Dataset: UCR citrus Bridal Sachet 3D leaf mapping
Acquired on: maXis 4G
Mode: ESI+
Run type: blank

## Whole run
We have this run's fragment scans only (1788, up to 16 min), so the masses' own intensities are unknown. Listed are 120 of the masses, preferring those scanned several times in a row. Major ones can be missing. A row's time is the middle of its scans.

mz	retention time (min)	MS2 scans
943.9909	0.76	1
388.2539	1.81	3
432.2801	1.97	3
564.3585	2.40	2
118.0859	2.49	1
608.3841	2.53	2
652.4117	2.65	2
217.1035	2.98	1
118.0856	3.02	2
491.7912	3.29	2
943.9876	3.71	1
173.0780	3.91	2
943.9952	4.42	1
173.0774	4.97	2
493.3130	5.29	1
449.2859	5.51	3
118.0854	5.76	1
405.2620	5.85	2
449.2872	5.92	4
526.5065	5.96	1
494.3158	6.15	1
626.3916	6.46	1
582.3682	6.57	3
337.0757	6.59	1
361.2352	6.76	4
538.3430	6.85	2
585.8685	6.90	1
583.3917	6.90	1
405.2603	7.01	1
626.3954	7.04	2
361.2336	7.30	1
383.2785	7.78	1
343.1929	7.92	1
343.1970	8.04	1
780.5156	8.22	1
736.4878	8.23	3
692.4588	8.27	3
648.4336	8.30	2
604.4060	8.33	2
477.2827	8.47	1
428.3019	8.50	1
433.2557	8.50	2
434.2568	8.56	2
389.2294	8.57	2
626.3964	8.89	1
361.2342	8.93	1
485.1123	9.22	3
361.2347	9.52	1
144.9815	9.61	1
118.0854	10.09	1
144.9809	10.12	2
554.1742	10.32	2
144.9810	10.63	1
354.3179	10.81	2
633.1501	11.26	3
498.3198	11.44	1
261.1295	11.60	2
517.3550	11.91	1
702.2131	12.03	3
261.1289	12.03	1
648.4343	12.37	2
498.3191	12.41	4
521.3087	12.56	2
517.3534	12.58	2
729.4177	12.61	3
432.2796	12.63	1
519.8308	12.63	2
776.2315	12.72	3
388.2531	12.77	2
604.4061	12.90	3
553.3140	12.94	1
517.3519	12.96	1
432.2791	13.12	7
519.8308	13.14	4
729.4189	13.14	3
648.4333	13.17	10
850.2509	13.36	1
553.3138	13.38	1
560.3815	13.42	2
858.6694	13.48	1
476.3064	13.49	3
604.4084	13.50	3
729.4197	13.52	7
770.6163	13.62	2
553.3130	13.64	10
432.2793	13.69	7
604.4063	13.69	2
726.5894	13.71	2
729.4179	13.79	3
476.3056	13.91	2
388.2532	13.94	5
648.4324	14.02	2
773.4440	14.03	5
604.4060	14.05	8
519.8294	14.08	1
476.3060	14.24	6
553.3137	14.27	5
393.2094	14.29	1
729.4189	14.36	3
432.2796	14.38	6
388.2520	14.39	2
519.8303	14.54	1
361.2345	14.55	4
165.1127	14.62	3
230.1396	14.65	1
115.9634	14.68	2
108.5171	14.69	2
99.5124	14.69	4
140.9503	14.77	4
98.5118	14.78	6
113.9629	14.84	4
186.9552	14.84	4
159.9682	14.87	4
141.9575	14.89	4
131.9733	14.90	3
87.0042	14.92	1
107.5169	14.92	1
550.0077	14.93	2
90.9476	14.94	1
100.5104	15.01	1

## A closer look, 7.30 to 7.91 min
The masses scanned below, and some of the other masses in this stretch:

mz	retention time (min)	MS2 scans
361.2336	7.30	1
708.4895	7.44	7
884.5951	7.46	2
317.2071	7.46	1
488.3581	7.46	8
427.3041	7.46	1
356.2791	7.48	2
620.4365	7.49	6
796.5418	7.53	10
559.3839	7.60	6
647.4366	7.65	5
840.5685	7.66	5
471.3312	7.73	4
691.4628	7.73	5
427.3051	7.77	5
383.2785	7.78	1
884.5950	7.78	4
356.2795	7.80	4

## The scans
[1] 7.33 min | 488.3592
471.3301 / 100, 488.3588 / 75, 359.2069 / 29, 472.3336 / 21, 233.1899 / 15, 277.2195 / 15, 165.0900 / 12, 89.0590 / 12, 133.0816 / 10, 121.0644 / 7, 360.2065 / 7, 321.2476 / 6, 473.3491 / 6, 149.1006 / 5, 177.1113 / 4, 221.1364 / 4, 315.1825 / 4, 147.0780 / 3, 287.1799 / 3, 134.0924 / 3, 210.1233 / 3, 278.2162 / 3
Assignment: [M+NH4]+ of C26H46O7, probably CC(C)(C)CC(C)(C)c1ccc(OCCOCCOCCOCCOCCOCCO)cc1. Likely class: Benzene and substituted derivatives.
Fragment ions:
- 359.2069 C18H31O7+ (piece *c1ccc(OCCOCCOCCOCCOCCOCCO)cc1)
- 471.3301 C26H47O7+
- 488.3588 precursor
Candidates for C26H46O7 [M+NH4]+, with the chance of each:
- CC(C)(C)CC(C)(C)c1ccc(OCCOCCOCCOCCOCCOCCO)cc1 (75%)
- other (25%)

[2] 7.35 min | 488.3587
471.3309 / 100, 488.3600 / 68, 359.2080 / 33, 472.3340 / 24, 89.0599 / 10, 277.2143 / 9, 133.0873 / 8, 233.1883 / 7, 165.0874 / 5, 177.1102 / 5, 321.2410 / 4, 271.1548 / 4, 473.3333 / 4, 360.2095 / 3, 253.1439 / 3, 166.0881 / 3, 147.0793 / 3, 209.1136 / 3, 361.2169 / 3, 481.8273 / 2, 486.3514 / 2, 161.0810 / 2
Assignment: [M+NH4]+ of C26H46O7, probably CC(C)(C)CC(C)(C)c1ccc(OCCOCCOCCOCCOCCOCCO)cc1. Likely class: Benzene and substituted derivatives.
Fragment ions:
- 359.2080 C18H31O7+ (piece *c1ccc(OCCOCCOCCOCCOCCOCCO)cc1)
- 471.3309 C26H47O7+
- 488.3600 precursor
Candidates for C26H46O7 [M+NH4]+, with the chance of each:
- CC(C)(C)CC(C)(C)c1ccc(OCCOCCOCCOCCOCCOCCO)cc1 (75%)
- other (25%)

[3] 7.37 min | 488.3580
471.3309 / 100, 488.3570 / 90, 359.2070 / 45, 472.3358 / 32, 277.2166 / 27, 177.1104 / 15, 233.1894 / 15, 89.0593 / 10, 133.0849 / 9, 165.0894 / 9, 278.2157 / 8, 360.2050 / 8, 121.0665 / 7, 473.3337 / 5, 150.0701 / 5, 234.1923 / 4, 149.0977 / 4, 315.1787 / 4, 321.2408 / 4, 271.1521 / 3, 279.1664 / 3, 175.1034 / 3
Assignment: [M+NH4]+ of C26H46O7, probably CC(C)(C)CC(C)(C)c1ccc(OCCOCCOCCOCCOCCOCCO)cc1. Likely class: Benzene and substituted derivatives.
Fragment ions:
- 359.2070 C18H31O7+ (piece *c1ccc(OCCOCCOCCOCCOCCOCCO)cc1)
- 471.3309 C26H47O7+
Candidates for C26H46O7 [M+NH4]+, with the chance of each:
- CC(C)(C)CC(C)(C)c1ccc(OCCOCCOCCOCCOCCOCCO)cc1 (75%)
- other (25%)

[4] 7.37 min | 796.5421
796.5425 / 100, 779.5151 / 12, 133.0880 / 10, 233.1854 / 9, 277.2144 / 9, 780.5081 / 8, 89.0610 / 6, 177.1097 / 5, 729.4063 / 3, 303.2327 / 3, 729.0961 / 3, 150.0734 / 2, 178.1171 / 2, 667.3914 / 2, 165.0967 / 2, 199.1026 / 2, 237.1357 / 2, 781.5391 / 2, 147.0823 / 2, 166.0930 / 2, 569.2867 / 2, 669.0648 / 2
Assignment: Best ion formula, uncertain: C40H78NO14+.

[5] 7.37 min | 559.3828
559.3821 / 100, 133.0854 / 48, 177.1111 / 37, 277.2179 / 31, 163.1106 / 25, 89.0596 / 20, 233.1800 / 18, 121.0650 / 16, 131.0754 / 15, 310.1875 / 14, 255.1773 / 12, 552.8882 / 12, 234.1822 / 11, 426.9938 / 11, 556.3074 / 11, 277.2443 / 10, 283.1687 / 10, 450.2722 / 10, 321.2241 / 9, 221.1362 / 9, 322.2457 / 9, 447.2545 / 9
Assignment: Best ion formula, uncertain: C30H55O9+. This ion alone may not settle the call.

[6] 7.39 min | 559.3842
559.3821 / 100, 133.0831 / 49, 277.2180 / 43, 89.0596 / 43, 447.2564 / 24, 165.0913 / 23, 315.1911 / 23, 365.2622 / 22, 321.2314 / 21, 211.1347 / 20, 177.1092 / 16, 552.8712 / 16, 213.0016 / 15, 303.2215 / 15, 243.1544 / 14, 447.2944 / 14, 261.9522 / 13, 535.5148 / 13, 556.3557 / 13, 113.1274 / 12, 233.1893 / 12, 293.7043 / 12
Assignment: Ion formula C30H55O9+; adduct and structure open. This ion alone may not settle the call.

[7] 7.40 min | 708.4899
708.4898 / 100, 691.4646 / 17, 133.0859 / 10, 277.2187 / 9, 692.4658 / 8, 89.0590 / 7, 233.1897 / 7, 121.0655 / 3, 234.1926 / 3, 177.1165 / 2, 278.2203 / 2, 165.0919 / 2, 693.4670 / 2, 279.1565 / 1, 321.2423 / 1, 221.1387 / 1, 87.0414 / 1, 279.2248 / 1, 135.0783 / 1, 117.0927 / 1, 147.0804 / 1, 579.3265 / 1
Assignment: [M+NH4]+ of C36H66O12; best candidate, uncertain: Octoxynol-11, CC(C)(C)CC(C)(C)c1ccc(OCCOCCOCCOCCOCCOCCOCCOCCOCCOCCOCCO)cc1.
Fragment ions:
- 89.0590 C4H9O2+
- 147.0804 C10H11O+
- 221.1387 C10H21O5+
- 279.1565 C16H23O4+
- 321.2423 C20H33O3+
- 691.4646 C36H67O12+
- 708.4898 precursor
Candidates for C36H66O12 [M+NH4]+, with the chance of each:
- Octoxynol-11, CC(C)(C)CC(C)(C)c1ccc(OCCOCCOCCOCCOCCOCCOCCOCCOCCOCCOCCO)cc1 (50%)
- CCCCCCCCc1ccc(OCCOCCOCCOCCOCCOCCOCCOCCOCCOCCOCCO)cc1 (11%)
- other (39%)

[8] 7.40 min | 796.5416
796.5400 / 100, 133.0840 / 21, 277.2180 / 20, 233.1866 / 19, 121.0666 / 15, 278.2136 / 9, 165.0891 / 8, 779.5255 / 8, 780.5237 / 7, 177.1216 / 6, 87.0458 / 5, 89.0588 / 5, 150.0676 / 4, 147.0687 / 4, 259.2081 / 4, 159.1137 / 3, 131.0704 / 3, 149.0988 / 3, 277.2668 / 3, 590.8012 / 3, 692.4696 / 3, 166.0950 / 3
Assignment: Best ion formula, uncertain: C40H78NO14+. This scan alone may not settle the call.

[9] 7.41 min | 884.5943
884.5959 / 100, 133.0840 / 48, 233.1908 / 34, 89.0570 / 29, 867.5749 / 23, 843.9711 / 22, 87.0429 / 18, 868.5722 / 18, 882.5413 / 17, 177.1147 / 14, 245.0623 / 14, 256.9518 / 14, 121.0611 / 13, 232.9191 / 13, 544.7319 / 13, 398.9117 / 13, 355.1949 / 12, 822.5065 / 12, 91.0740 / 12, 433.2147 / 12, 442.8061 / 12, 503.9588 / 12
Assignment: Small ions: 91.0740 C4H11O2+, 87.0429 C4H7O2+.

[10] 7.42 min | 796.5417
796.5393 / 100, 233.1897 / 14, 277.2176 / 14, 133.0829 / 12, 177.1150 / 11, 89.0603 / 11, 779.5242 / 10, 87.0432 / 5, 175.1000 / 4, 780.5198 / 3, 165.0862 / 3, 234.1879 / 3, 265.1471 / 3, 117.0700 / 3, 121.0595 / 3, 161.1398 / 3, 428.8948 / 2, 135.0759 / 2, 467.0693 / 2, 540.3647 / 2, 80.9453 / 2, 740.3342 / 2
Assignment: Ion formula C40H78NO14+; adduct and structure open. This scan alone may not settle the call.
Fragment ions:
- 87.0432 C4H7O2+
- 89.0603 C4H9O2+
- 117.0700 C9H9+
- 277.2176 C18H29O2+
- 796.5393 precursor

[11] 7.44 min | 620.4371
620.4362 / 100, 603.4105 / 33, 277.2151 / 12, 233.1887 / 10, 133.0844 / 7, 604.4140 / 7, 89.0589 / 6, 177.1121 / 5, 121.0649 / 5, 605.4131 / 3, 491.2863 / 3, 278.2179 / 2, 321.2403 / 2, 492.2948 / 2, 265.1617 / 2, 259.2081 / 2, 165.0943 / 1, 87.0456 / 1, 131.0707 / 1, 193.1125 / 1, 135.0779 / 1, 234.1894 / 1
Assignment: [M+NH4]+ of C32H58O10; best candidate, uncertain: Igepal CA, CC(C)(C)CC(C)(C)c1ccc(OCCOCCOCCOCCOCCOCCOCCOCCOCCO)cc1. Likely class: Benzene and substituted derivatives.
Fragment ions:
- 89.0589 C4H9O2+
- 131.0707 C6H11O3+
- 265.1617 C12H25O6+
- 277.2151 C18H29O2+
- 321.2403 C20H33O3+
- 491.2863 C24H43O10+
- 603.4105 C32H59O10+
- 620.4362 precursor
Candidates for C32H58O10 [M+NH4]+, with the chance of each:
- Igepal CA, CC(C)(C)CC(C)(C)c1ccc(OCCOCCOCCOCCOCCOCCOCCOCCOCCO)cc1 (58%)
- CCCCCCCCc1ccc(OCCOCCOCCOCCOCCOCCOCCOCCOCCO)cc1 (13%)
- other (29%)

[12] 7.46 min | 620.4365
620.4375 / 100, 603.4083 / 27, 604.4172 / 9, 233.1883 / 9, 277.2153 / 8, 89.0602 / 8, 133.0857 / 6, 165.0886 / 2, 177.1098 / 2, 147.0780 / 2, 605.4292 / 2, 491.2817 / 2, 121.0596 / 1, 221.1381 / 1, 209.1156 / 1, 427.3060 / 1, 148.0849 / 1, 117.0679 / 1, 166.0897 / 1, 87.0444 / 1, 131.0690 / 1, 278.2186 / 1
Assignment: [M+NH4]+ of C32H58O10; best candidate, uncertain: Igepal CA, CC(C)(C)CC(C)(C)c1ccc(OCCOCCOCCOCCOCCOCCOCCOCCOCCO)cc1. Likely class: Benzene and substituted derivatives.
Fragment ions:
- 89.0602 C4H9O2+
- 209.1156 C12H17O3+
- 221.1381 C10H21O5+
- 277.2153 C18H29O2+
- 427.3060 C24H43O6+
- 491.2817 C24H43O10+
- 603.4083 C32H59O10+
- 620.4375 precursor
Candidates for C32H58O10 [M+NH4]+, with the chance of each:
- Igepal CA, CC(C)(C)CC(C)(C)c1ccc(OCCOCCOCCOCCOCCOCCOCCOCCOCCO)cc1 (57%)
- CCCCCCCCc1ccc(OCCOCCOCCOCCOCCOCCOCCOCCOCCO)cc1 (13%)
- other (30%)

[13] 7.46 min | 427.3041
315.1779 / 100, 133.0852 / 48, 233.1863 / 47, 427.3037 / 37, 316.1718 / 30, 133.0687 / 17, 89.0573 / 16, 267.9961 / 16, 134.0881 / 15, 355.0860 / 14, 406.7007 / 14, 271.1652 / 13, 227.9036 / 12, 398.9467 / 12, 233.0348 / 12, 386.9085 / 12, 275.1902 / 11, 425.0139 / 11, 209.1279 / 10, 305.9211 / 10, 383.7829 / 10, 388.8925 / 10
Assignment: Ion formula C24H43O6+; adduct and structure open. This ion alone may not settle the call. Much of the strong signal is not assigned to this ion.

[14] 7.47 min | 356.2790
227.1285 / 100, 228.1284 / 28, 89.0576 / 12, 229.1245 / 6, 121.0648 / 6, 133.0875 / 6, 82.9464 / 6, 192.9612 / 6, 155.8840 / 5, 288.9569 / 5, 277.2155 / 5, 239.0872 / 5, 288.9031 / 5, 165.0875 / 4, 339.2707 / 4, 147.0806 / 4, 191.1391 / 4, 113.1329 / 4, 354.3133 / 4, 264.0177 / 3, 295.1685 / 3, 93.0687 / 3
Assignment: Best ion formula, uncertain: C20H38NO4+. This scan alone may not settle the call.
Fragment ions:
- 227.1285 C12H19O4+
- 277.2155 C18H29O2+

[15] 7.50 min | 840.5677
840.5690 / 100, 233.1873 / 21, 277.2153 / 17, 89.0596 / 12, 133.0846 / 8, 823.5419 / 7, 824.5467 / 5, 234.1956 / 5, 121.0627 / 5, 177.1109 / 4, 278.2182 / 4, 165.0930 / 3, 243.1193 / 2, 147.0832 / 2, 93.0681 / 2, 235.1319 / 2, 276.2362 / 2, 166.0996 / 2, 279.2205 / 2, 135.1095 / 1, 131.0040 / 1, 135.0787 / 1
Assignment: Ion C42H82NO15+, likely [M+NH4]+ of C42H78O15; structure open. This scan alone may not settle the call.
Fragment ions:
- 89.0596 C4H9O2+
- 93.0681 C7H9+
- 135.0787 C9H11O+
- 235.1319 C14H19O3+
- 277.2153 C18H29O2+
- 823.5419 C42H79O15+
- 840.5690 precursor
Candidates for C42H78O15 [M+NH4]+, with the chance of each:
- Triton X-100.14, CC(C)(C)CC(C)(C)c1ccc(OCCOCCOCCOCCOCCOCCOCCOCCOCCOCCOCCOCCOCCOCCO)cc1 (30%)
- CCCCCCCCc1ccc(OCCOCCOCCOCCOCCOCCOCCOCCOCCOCCOCCOCCOCCOCCO)cc1 (9%)
- other (61%)

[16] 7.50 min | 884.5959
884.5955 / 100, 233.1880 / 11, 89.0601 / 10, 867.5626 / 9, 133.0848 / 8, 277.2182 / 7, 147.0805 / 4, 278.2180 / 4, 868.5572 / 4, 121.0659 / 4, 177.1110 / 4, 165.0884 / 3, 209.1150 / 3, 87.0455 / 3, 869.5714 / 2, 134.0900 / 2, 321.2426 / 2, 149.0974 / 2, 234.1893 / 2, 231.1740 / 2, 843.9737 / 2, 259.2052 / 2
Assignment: Precursor loses NH3 to 867.5626. Small ions: 89.0601 C4H9O2+. Often a marker: 89.0601 (polyethylene glycol unit); isomers are possible.

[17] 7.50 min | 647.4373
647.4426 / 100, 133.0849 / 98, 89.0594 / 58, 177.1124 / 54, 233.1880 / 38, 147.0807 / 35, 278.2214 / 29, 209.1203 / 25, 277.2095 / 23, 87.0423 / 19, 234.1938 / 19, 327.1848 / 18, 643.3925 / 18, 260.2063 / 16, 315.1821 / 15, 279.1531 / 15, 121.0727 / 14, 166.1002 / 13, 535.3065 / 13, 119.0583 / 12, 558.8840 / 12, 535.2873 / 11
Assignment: Small ions: 89.0594 C4H9O2+, 87.0423 C4H7O2+. Often a marker: 89.0594 (polyethylene glycol unit); isomers are possible.

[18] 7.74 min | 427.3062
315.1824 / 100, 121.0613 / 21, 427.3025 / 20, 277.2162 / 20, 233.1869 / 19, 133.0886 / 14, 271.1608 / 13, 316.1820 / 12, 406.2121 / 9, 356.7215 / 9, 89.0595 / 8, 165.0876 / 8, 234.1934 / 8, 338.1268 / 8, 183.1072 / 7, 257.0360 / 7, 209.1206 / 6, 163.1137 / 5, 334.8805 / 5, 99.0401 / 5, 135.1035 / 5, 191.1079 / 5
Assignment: Best ion formula, uncertain: C24H43O6+. This ion alone may not settle the call.

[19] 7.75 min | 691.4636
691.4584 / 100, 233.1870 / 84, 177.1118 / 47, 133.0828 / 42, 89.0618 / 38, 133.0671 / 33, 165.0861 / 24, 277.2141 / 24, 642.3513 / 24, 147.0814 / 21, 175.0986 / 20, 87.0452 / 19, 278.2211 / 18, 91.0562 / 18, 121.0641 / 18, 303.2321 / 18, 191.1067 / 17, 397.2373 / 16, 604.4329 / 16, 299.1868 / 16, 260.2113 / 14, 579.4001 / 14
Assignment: Best ion formula, uncertain: C36H67O12+. Much of the strong signal is not assigned to this ion.

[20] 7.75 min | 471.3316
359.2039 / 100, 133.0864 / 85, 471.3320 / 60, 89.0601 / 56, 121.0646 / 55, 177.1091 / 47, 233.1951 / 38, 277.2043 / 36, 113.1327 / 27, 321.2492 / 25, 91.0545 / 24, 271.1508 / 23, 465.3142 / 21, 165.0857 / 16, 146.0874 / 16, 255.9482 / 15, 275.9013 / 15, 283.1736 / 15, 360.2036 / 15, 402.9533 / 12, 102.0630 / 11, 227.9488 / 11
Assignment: Best ion formula, uncertain: C26H47O7+.
Fragment ions:
- 91.0545 C7H7+
- 113.1327 C8H17+
- 271.1508 C14H23O5+
- 283.1736 C12H27O7+
- 359.2039 C18H31O7+
- 471.3320 precursor
Candidates for C26H46O7 [M+H]+, with the chance of each:
- CC(C)(C)CC(C)(C)c1ccc(OCCOCCOCCOCCOCCOCCO)cc1 (37%)
- CCCCCCCCc1ccc(OCCOCCOCCOCCOCCOCCO)cc1 (4%)
- CCCCCCCCOCCOCCOCCOCCOCCOCCOc1ccccc1 (3%)
- other (56%)

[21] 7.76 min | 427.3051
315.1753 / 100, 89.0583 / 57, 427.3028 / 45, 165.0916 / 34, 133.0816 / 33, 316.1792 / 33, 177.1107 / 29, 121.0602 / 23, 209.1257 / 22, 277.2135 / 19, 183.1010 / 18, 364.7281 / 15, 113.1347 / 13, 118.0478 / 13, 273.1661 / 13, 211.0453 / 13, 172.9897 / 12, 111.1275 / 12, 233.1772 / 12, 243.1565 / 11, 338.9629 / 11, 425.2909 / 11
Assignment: Best ion formula, uncertain: C24H43O6+. Much of the strong signal is not assigned to this ion.

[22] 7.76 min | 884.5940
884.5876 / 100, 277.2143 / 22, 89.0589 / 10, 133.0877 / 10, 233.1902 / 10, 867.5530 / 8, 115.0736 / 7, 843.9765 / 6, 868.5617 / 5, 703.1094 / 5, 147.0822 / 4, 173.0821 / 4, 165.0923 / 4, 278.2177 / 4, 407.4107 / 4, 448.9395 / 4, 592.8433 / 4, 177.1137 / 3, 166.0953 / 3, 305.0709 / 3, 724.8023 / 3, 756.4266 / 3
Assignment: Small ions: 89.0589 C4H9O2+. Often a marker: 89.0589 (polyethylene glycol unit); isomers are possible.

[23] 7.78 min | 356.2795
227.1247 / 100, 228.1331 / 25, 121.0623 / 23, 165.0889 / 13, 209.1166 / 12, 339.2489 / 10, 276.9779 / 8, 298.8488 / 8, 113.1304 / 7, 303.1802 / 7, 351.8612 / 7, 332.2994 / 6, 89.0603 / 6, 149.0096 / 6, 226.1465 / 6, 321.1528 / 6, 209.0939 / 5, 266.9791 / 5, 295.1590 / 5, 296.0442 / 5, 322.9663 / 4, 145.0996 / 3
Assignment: Best ion formula, uncertain: C20H38NO4+. This scan alone may not settle the call. Much of the strong signal is not assigned to this ion.

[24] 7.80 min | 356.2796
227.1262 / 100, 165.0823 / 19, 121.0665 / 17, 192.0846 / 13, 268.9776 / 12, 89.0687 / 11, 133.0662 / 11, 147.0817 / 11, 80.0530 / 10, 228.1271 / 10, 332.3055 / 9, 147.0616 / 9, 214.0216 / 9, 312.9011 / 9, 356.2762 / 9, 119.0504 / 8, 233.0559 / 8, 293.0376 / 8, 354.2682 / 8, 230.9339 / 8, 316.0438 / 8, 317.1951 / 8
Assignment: Best ion formula, uncertain: C20H38NO4+.

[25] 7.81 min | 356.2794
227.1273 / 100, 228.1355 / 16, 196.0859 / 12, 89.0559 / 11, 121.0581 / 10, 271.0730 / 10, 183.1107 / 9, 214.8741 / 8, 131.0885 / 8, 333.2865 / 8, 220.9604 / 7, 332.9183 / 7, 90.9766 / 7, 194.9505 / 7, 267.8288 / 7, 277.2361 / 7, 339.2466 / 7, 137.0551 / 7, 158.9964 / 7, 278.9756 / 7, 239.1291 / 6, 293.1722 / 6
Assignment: Best ion formula, uncertain: C20H38NO4+.
Fragment ions:
- 227.1273 C12H19O4+
- 277.2361 C15H33O4+

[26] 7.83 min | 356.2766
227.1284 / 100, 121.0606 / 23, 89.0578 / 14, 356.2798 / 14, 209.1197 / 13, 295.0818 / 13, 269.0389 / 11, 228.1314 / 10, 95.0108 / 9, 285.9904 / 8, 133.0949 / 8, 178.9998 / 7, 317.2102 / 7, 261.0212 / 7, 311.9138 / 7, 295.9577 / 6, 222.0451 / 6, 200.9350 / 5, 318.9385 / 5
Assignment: Best ion formula, uncertain: C20H38NO4+. This scan alone may not settle the call.
Fragment ions:
- 95.0108 C5H3O2+
- 227.1284 C12H19O4+
- 356.2798 precursor

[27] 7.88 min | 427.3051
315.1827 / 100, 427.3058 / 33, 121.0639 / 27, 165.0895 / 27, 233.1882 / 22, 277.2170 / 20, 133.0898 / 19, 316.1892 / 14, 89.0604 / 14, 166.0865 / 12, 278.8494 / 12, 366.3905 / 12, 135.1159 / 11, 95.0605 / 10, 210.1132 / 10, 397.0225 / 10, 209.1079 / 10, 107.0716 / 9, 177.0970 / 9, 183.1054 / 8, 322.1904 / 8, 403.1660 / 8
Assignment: Ion formula C24H43O6+; adduct and structure open. This scan alone may not settle the call.

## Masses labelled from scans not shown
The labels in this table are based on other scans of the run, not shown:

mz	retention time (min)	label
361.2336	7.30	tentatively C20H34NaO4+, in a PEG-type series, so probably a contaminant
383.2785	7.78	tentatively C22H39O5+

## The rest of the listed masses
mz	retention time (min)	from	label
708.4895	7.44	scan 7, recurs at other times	tentatively Octoxynol-11, C36H66O12 [M+NH4]+, usually a lab contaminant (perhaps background, or a peak's tail)
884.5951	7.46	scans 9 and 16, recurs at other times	not assigned (perhaps background, or a peak's tail)
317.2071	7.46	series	probably an ethoxylated polymer, one of a series 44.026 Da apart in neutral mass
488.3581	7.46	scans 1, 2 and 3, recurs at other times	likely CC(C)(C)CC(C)(C)c1ccc(OCCOCCOCCOCCOCCOCCO)cc1, C26H46O7 [M+NH4]+, usually a lab contaminant (perhaps background, or a peak's tail)
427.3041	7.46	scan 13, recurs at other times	probably C24H43O6+ (the spectrum may be mixed) (perhaps background, or a peak's tail)
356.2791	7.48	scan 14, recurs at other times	tentatively C20H38NO4+ (perhaps background, or a peak's tail)
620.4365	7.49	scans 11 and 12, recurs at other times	tentatively Igepal CA, C32H58O10 [M+NH4]+, usually a lab contaminant (perhaps background, or a peak's tail)
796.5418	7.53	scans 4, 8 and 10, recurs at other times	tentatively C40H78NO14+ (perhaps background, or a peak's tail)
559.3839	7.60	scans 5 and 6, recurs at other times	tentatively C30H55O9+ (perhaps background, or a peak's tail)
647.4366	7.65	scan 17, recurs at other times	not assigned (perhaps background, or a peak's tail)
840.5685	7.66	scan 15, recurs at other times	probably C42H78O15 [M+NH4]+ (perhaps background, or a peak's tail)
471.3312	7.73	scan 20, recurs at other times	tentatively C26H47O7+ (perhaps background, or a peak's tail)
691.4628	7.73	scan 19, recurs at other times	tentatively C36H67O12+ (the spectrum may be mixed) (perhaps background, or a peak's tail)
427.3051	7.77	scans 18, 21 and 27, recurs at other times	tentatively C24H43O6+ (perhaps background, or a peak's tail)
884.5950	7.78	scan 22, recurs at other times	not assigned (perhaps background, or a peak's tail)
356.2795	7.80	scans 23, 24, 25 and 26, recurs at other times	tentatively C20H38NO4+ (the spectrum may be mixed) (perhaps background, or a peak's tail)